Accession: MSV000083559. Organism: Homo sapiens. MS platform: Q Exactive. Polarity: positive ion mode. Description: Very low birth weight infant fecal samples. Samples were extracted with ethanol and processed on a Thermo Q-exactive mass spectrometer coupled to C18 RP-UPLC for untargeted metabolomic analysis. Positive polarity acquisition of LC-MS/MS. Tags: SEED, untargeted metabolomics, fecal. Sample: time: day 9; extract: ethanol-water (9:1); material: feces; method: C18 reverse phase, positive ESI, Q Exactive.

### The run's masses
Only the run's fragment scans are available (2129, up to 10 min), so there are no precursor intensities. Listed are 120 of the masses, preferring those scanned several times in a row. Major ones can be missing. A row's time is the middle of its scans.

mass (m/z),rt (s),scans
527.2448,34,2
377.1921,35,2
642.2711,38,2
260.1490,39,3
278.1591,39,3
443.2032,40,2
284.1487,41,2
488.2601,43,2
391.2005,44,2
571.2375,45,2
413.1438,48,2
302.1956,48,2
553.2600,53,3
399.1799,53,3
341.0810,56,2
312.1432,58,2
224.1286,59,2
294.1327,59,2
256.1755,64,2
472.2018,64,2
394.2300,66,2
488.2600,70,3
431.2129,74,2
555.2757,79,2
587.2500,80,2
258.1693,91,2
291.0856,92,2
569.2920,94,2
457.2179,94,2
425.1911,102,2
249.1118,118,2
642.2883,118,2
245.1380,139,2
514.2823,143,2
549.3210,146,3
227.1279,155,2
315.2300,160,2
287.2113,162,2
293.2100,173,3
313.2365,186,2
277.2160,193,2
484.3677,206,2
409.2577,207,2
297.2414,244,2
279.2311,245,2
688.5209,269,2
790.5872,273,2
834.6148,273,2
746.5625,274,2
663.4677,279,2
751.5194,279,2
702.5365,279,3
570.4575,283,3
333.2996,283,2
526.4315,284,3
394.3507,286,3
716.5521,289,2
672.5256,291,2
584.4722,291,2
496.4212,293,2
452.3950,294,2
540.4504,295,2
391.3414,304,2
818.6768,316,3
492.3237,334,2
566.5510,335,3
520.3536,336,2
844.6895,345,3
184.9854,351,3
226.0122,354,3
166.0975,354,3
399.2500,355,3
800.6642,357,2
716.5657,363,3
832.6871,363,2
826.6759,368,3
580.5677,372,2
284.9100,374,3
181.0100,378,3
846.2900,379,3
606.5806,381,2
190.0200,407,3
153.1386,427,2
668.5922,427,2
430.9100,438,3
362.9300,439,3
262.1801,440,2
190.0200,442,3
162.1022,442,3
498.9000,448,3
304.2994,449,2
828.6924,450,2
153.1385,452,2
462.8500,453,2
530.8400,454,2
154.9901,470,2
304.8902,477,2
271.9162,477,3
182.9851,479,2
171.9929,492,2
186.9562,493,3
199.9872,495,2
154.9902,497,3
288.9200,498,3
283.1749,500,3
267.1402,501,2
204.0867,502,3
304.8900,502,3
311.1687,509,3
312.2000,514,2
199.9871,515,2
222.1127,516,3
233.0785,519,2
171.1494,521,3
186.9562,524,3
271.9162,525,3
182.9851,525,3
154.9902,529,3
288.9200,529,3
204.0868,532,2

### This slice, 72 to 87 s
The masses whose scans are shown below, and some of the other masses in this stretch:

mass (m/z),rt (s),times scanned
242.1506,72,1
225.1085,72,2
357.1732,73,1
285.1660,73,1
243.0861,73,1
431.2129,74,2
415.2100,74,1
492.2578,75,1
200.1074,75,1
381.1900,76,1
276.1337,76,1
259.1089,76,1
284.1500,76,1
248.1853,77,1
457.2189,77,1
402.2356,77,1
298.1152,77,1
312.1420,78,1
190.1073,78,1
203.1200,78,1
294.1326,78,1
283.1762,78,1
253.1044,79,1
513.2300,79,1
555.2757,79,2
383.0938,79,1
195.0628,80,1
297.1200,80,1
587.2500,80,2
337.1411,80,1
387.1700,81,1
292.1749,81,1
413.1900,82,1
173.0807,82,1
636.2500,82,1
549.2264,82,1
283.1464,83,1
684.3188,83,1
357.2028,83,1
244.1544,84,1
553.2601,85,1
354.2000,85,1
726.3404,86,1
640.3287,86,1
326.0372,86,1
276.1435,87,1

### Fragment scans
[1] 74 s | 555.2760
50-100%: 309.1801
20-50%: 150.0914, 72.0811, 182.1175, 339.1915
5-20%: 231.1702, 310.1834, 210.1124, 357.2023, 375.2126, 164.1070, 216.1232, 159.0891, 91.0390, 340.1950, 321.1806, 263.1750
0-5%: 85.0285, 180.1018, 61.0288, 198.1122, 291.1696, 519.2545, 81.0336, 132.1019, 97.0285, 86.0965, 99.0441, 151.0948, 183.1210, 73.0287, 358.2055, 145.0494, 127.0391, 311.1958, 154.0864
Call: Best ion formula, uncertain: C24H39N6O9+. This spectrum alone may not be enough to confirm it. (p = 0.54).
Fragment ions: 61.0288 = C2H5O2+; 72.0811 = C4H10N+; 85.0285 = C4H5O2+; 91.0390 = C3H7O3+; 150.0914 = C9H12NO+; 164.1070 = C10H14NO+; 180.1018 = C10H14NO2+; 182.1175 = C10H16NO2+; 198.1122 = C10H16NO3+; 210.1124 = C11H16NO3+; 231.1702 = C11H23N2O3+; 263.1750 = C15H23N2O2+; 291.1696 = C16H23N2O3+; 309.1801 = C16H25N2O4+; 321.1806 = C17H25N2O4+; 339.1915 = C17H27N2O5+

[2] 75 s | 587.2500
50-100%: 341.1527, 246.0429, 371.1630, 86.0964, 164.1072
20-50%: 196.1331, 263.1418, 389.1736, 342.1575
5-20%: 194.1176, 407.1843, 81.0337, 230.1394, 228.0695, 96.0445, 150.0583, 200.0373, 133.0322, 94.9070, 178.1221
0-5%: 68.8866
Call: Low-mass fragments fit 86.0964 C5H12N+, 81.0337 C5H5O+. Possible markers: 86.0964 (leucine or isoleucine immonium).

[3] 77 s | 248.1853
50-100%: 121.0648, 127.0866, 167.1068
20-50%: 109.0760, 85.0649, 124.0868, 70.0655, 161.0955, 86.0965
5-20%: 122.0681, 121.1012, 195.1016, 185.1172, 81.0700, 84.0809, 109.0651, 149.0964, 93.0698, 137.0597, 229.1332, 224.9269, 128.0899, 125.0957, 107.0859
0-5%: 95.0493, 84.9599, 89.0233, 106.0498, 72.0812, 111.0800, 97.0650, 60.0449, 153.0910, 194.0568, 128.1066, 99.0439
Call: Best ion formula, uncertain: C12H26NO4+. (p = 0.50).
Fragment ions: 81.0700 = C6H9+; 85.0649 = C5H9O+; 89.0233 = C3H5O3+; 93.0698 = C7H9+; 95.0493 = C6H7O+; 97.0650 = C6H9O+; 99.0439 = C5H7O2+; 107.0859 = C8H11+; 109.0651 = C7H9O+; 121.0648 = C8H9O+; 121.1012 = C9H13+; 125.0957 = C8H13O+; 149.0964 = C10H13O+; 153.0910 = C9H13O2+; 167.1068 = C10H15O2+; 185.1172 = C10H17O3+

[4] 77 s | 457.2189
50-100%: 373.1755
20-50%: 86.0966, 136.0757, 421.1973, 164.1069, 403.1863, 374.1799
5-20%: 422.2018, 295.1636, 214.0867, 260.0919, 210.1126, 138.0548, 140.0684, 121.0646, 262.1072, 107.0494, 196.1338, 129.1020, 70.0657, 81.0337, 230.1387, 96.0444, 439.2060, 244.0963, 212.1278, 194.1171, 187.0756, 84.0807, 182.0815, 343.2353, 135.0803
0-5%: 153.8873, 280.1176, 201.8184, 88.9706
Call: Likely formula C21H32N2O9 ([M+H]+, ion C21H33N2O9+). (p = 0.77).
Fragment ions: 70.0657 = C4H8N+; 81.0337 = C5H5O+; 84.0807 = C5H10N+; 86.0966 = C5H12N+; 96.0444 = C5H6NO+; 107.0494 = C7H7O+; 121.0646 = C8H9O+; 129.1020 = C6H13N2O+; 135.0803 = C9H11O+; 136.0757 = C8H10NO+; 138.0548 = C7H8NO2+; 164.1069 = C10H14NO+; 182.0815 = C9H12NO3+; 187.0756 = C12H11O2+; 194.1171 = C11H16NO2+; 196.1338 = C11H18NO2+; 210.1126 = C11H16NO3+; 212.1278 = C11H18NO3+; 214.0867 = C13H12NO2+; 230.1387 = C11H20NO4+; 244.0963 = C14H14NO3+; 262.1072 = C14H16NO4+; 280.1176 = C14H18NO5+; 295.1636 = C15H23N2O4+; 373.1755 = C20H25N2O5+; 403.1863 = C21H27N2O6+ loss of 3 H2O; 421.1973 = C21H29N2O7+ loss of 2 H2O; 439.2060 = C21H31N2O8+ loss of H2O

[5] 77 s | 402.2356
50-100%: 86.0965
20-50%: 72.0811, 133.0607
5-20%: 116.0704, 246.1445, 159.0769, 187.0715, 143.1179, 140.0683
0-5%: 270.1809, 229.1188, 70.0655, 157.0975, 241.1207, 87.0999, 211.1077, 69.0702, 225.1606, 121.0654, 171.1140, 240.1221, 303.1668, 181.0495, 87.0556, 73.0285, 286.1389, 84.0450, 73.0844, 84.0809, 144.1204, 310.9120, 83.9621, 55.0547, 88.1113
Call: Likely formula C17H31N5O6 ([M+H]+, ion C17H32N5O6+). (p = 0.94). Class: Polypeptides.
Fragment ions: 72.0811 = C4H10N+; 86.0965 = C5H12N+; 116.0704 = C5H10NO2+; 133.0607 = C4H9N2O3+; 143.1179 = C7H15N2O+; 159.0769 = C6H11N2O3+; 187.0715 = C7H11N2O4+; 246.1445 = C10H20N3O4+; 270.1809 = C13H24N3O3+

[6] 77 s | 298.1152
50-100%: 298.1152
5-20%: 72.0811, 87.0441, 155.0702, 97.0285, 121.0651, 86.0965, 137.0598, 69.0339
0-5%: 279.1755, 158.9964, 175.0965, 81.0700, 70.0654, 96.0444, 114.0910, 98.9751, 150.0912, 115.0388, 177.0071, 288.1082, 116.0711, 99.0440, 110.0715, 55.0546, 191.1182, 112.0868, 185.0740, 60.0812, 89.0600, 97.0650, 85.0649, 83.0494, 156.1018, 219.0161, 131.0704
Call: Composition C14H17N3NaO3+; not identified further. (p = 0.93). Class: Carboxylic acids and derivatives. Another ion of the same compound would help confirm this.
Fragment ions: 55.0546 = C4H7+; 60.0812 = C3H10N+; 69.0339 = C4H5O+; 70.0654 = C4H8N+; 72.0811 = C4H10N+; 81.0700 = C6H9+; 83.0494 = C5H7O+; 85.0649 = C5H9O+; 86.0965 = C5H12N+; 87.0441 = C4H7O2+; 96.0444 = C5H6NO+; 97.0285 = C5H5O2+; 97.0650 = C6H9O+; 99.0440 = C5H7O2+; 110.0715 = C5H8N3+; 112.0868 = C5H10N3+; 114.0910 = C6H12NO+; 115.0388 = C5H7O3+; 116.0711 = C5H10NO2+; 121.0651 = C8H9O+; 131.0704 = C6H11O3+; 137.0598 = C8H9O2+; 150.0912 = C9H12NO+; 155.0702 = C8H11O3+; 156.1018 = C8H14NO2+; 191.1182 = C11H15N2O+; 298.1152 = C14H17N3NaO3+ (precursor)

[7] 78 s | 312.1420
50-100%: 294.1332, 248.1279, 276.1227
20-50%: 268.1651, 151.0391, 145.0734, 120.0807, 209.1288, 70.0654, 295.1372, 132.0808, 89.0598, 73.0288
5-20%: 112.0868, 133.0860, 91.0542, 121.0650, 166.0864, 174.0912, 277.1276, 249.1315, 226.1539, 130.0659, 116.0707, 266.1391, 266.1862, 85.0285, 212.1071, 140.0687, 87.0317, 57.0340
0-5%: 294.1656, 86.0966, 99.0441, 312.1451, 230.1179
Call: Low-mass fragments fit 132.0808 C9H10N+, 130.0659 C9H8N+, 120.0807 C8H10N+, 116.0707 C5H10NO2+, 112.0868 C5H10N3+, 91.0542 C7H7+, 89.0598 C4H9O2+, 85.0285 C4H5O2+, 73.0288 C3H5O2+, 70.0654 C4H8N+, 57.0340 C3H5O+. Possible markers: 120.0807 (phenylalanine immonium), 89.0598 (polyethylene glycol unit), 70.0654 (proline immonium).

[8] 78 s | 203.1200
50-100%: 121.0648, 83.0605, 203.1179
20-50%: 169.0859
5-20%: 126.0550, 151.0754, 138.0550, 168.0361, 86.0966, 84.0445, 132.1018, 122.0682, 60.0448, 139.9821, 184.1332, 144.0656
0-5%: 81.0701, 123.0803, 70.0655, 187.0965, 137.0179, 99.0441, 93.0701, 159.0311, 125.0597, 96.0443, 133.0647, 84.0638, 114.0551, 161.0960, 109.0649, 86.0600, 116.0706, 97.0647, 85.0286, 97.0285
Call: Likely formula C12H14N2O ([M+H]+, ion C12H15N2O+). (p = 0.81).
Fragment ions: 60.0448 = C2H6NO+; 70.0655 = C4H8N+; 81.0701 = C6H9+; 83.0605 = C4H7N2+; 84.0445 = C4H6NO+; 93.0701 = C7H9+; 121.0648 = C8H9O+ loss of C4H6N2; 123.0803 = C8H11O+ loss of C4H4N2; 203.1179 = C12H15N2O+ (precursor)

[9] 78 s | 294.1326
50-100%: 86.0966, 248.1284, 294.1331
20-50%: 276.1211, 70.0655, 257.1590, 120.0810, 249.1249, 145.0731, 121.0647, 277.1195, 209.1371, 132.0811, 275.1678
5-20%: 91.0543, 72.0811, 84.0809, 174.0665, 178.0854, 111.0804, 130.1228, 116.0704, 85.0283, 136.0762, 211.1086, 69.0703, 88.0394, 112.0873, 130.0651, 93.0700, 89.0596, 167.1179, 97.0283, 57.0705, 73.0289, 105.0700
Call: Best ion formula, uncertain: C15H20NO5+. (p = 0.68).
Fragment ions: 57.0705 = C4H9+; 69.0703 = C5H9+; 70.0655 = C4H8N+; 72.0811 = C4H10N+; 73.0289 = C3H5O2+; 84.0809 = C5H10N+; 85.0283 = C4H5O2+; 86.0966 = C5H12N+; 88.0394 = C3H6NO2+; 89.0596 = C4H9O2+; 91.0543 = C7H7+; 93.0700 = C7H9+; 97.0283 = C5H5O2+; 105.0700 = C8H9+; 111.0804 = C7H11O+; 116.0704 = C5H10NO2+; 120.0810 = C8H10N+; 121.0647 = C8H9O+; 130.0651 = C9H8N+; 130.1228 = C7H16NO+; 132.0811 = C9H10N+; 136.0762 = C8H10NO+; 174.0665 = C11H10O2+•; 178.0854 = C10H12NO2+; 248.1284 = C14H18NO3+ loss of CH2O2; 294.1331 = C15H20NO5+ (precursor)

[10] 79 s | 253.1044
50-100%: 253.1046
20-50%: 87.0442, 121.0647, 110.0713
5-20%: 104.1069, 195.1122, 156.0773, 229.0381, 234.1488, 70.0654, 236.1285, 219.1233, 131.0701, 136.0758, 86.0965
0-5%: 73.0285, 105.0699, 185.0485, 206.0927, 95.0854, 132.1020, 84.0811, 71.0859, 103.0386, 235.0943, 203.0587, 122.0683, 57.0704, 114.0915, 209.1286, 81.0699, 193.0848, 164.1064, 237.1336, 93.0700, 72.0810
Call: Low-mass fragments fit 104.1069 C5H14NO+, 103.0386 C4H7O3+, 95.0854 C7H11+, 87.0442 C4H7O2+, 86.0965 C5H12N+, 84.0811 C5H10N+, 73.0285 C3H5O2+, 71.0859 C5H11+, 70.0654 C4H8N+, 57.0704 C4H9+. Possible markers: 104.1069 (choline), 70.0654 (proline immonium). Candidate ion formulas, none certain: C7H18N4O4P+ 0.17.

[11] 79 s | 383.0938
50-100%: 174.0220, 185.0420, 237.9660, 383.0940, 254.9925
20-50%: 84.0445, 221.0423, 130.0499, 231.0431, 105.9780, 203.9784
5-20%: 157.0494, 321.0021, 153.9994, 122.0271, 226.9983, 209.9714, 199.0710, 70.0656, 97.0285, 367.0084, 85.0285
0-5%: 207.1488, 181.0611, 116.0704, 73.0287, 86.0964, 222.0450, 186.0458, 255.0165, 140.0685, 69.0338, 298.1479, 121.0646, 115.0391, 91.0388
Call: Composition C15H20NaO10+; not identified further. A better scan would help confirm this. Some main peaks are unassigned, so the spectrum may be mixed.

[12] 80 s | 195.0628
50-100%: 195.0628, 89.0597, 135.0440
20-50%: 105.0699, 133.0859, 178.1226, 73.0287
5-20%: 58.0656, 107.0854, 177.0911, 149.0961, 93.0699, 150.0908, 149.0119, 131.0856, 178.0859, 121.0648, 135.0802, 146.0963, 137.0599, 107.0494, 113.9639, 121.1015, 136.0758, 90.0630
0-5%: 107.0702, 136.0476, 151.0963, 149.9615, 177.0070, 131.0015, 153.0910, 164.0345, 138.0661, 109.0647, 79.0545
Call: Best ion formula, uncertain: C8H12NaO4+. (p = 0.79).
Fragment ions: 73.0287 = C3H5O2+; 89.0597 = C4H9O2+; 93.0699 = C7H9+; 107.0494 = C7H7O+; 107.0702 = C4H11O3+ loss of C4HNaO; 121.0648 = C8H9O+; 135.0440 = C8H7O2+; 137.0599 = C8H9O2+; 195.0628 = C8H12NaO4+ (precursor)

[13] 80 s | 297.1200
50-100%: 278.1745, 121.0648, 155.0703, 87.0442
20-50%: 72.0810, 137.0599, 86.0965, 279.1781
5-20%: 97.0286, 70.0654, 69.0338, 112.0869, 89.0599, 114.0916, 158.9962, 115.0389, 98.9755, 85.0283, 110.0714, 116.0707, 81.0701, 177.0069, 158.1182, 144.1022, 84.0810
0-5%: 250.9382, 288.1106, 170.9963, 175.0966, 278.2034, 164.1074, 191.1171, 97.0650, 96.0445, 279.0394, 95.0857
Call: Low-mass fragments fit 158.1182 C8H16NO2+, 144.1022 C7H14NO2+, 116.0707 C5H10NO2+, 115.0389 C5H7O3+, 114.0916 C6H12NO+, 89.0599 C4H9O2+, 87.0442 C4H7O2+, 86.0965 C5H12N+, 85.0283 C4H5O2+, 84.0810 C5H10N+, 81.0701 C6H9+, 72.0810 C4H10N+, 70.0654 C4H8N+, 69.0338 C4H5O+. Possible markers: 86.0965 (leucine or isoleucine immonium), 70.0654 (proline immonium).

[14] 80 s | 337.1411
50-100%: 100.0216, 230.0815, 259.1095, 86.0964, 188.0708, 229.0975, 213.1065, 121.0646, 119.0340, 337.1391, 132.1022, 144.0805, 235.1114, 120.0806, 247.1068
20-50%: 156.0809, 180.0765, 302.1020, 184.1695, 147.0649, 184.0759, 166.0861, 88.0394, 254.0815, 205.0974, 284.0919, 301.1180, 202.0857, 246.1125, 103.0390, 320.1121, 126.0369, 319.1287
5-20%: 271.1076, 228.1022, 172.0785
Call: Low-mass fragments fit 156.0809 C11H10N+, 144.0805 C10H10N+, 132.1022 C6H14NO2+, 120.0806 C8H10N+, 103.0390 C4H7O3+, 88.0394 C3H6NO2+, 86.0964 C5H12N+. Possible markers: 120.0806 (phenylalanine immonium). Candidate ion formulas, none certain: C13H25N2O6S+ 0.21.

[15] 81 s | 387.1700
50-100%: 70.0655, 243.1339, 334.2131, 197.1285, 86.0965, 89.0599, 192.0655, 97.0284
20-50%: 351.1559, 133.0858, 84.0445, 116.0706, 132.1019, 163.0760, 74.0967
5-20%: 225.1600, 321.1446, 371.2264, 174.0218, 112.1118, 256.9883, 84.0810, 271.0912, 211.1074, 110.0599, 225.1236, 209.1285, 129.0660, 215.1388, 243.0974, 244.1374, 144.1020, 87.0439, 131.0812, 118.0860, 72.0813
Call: Low-mass fragments fit 131.0812 C5H11N2O2+, 118.0860 C5H12NO2+, 116.0706 C5H10NO2+, 112.1118 C7H14N+, 89.0599 C4H9O2+, 87.0439 C4H7O2+, 86.0965 C5H12N+, 84.0810 C5H10N+, 84.0445 C4H6NO+, 74.0967 C4H12N+, 72.0813 C4H10N+, 70.0655 C4H8N+. Possible markers: 89.0599 (polyethylene glycol unit), 86.0965 (leucine or isoleucine immonium), 84.0445 (glutamate or glutamine fragment).

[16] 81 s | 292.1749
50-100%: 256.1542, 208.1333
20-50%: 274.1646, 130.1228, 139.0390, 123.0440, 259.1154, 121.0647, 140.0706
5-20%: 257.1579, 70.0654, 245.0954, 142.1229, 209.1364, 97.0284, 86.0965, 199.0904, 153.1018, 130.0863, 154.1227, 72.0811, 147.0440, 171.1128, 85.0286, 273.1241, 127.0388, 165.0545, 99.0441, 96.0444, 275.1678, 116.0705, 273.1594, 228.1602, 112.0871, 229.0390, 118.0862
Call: Likely formula C13H25NO6 ([M+H]+, ion C13H26NO6+). (p = 0.79). Class: Organooxygen compounds.
Fragment ions: 70.0654 = C4H8N+; 72.0811 = C4H10N+; 85.0286 = C4H5O2+; 86.0965 = C5H12N+; 96.0444 = C5H6NO+; 97.0284 = C5H5O2+; 99.0441 = C5H7O2+; 116.0705 = C5H10NO2+; 118.0862 = C5H12NO2+; 121.0647 = C8H9O+; 123.0440 = C7H7O2+; 127.0388 = C6H7O3+; 130.0863 = C6H12NO2+; 130.1228 = C7H16NO+; 139.0390 = C7H7O3+; 140.0706 = C7H10NO2+; 142.1229 = C8H16NO+; 147.0440 = C9H7O2+; 154.1227 = C9H16NO+; 208.1333 = C12H18NO2+; 228.1602 = C12H22NO3+ loss of CH2O2 + H2O; 256.1542 = C13H22NO4+ loss of 2 H2O; 274.1646 = C13H24NO5+ loss of H2O

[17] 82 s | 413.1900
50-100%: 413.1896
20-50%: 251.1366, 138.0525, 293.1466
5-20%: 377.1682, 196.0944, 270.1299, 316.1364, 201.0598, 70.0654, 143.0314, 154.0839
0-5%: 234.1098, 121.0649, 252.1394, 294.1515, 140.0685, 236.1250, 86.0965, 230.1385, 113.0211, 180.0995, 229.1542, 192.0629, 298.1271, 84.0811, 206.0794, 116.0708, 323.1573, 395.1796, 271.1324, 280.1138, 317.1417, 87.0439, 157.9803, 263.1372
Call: Best ion formula, uncertain: C17H30N2NaO8+. (p = 0.56).
Fragment ions: 70.0654 = C4H8N+; 86.0965 = C5H12N+; 113.0211 = C3H6NaO3+; 121.0649 = C8H9O+; 138.0525 = C5H9NNaO2+; 140.0685 = C5H11NNaO2+; 143.0314 = C4H8NaO4+; 154.0839 = C6H13NNaO2+; 180.0995 = C8H15NNaO2+; 192.0629 = C8H11NNaO3+; 196.0944 = C8H15NNaO3+; 201.0598 = C5H13O8+; 229.1542 = C11H21N2O3+; 230.1385 = C11H20NO4+; 234.1098 = C11H17NNaO3+; 236.1250 = C11H19NNaO3+; 251.1366 = C11H20N2NaO3+; 270.1299 = C11H21NNaO5+; 293.1466 = C13H22N2NaO4+; 316.1364 = C12H23NNaO7+ loss of C5H7NO; 413.1896 = C17H30N2NaO8+ (precursor)

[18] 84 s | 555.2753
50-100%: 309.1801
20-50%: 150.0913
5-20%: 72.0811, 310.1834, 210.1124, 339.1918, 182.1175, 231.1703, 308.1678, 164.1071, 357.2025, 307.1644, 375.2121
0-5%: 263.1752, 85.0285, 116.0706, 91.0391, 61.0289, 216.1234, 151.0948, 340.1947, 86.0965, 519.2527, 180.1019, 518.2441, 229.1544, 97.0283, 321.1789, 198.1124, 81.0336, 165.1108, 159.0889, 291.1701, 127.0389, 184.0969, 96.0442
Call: Losses from the precursor: C12H20O10 to 231.1703. Low-mass fragments fit 72.0811 C4H10N+.

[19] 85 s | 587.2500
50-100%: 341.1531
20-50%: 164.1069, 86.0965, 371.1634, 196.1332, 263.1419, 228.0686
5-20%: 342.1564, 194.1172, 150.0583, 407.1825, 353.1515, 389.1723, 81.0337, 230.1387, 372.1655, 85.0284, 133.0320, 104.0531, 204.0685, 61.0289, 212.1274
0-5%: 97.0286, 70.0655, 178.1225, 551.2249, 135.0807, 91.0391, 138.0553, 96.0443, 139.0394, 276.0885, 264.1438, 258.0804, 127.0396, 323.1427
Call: Low-mass fragments fit 86.0965 C5H12N+, 85.0284 C4H5O2+, 61.0289 C2H5O2+. Possible markers: 86.0965 (leucine or isoleucine immonium).

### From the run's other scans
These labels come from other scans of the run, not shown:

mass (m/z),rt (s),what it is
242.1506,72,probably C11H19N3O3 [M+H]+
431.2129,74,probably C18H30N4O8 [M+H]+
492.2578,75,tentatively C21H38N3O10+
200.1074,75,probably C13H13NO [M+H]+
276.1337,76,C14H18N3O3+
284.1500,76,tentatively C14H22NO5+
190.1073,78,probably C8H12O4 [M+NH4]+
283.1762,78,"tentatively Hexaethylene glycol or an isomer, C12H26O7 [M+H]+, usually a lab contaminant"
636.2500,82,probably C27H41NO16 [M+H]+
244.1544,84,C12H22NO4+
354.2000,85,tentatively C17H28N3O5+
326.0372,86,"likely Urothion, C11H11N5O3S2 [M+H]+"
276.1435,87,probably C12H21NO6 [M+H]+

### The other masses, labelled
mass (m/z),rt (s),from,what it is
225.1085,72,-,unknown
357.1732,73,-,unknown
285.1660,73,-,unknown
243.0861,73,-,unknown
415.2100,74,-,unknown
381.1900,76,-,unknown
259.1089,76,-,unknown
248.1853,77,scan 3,tentatively C12H26NO4+
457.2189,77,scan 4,probably C21H32N2O9 [M+H]+
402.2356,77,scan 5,probably C17H31N5O6 [M+H]+
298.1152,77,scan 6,probably C14H17N3NaO3+
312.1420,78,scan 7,unknown
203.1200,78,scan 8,probably C12H14N2O [M+H]+
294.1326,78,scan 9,tentatively C15H20NO5+
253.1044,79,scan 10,unknown
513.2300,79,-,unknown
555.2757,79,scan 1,tentatively C24H39N6O9+
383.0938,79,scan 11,probably C15H20NaO10+ (the spectrum may be mixed)
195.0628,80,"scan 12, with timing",probably [M+Na]+ of the molecule that gives 190.1073 (C8H12O4)
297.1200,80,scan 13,unknown
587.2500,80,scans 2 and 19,unknown
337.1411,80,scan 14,unknown
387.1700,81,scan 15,unknown
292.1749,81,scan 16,probably C13H25NO6 [M+H]+
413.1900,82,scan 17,tentatively C17H30N2NaO8+
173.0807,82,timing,probably [M+H]+ of the molecule that gives 190.1073 (C8H12O4)
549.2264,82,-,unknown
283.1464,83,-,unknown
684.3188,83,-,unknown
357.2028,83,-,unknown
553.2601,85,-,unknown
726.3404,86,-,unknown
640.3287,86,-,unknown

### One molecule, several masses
- At 78 s, 3 masses probably come from one molecule, C8H12O4: 190.1073 [M+NH4]+, 173.0807 [M+H]+ and 195.0628 [M+Na]+.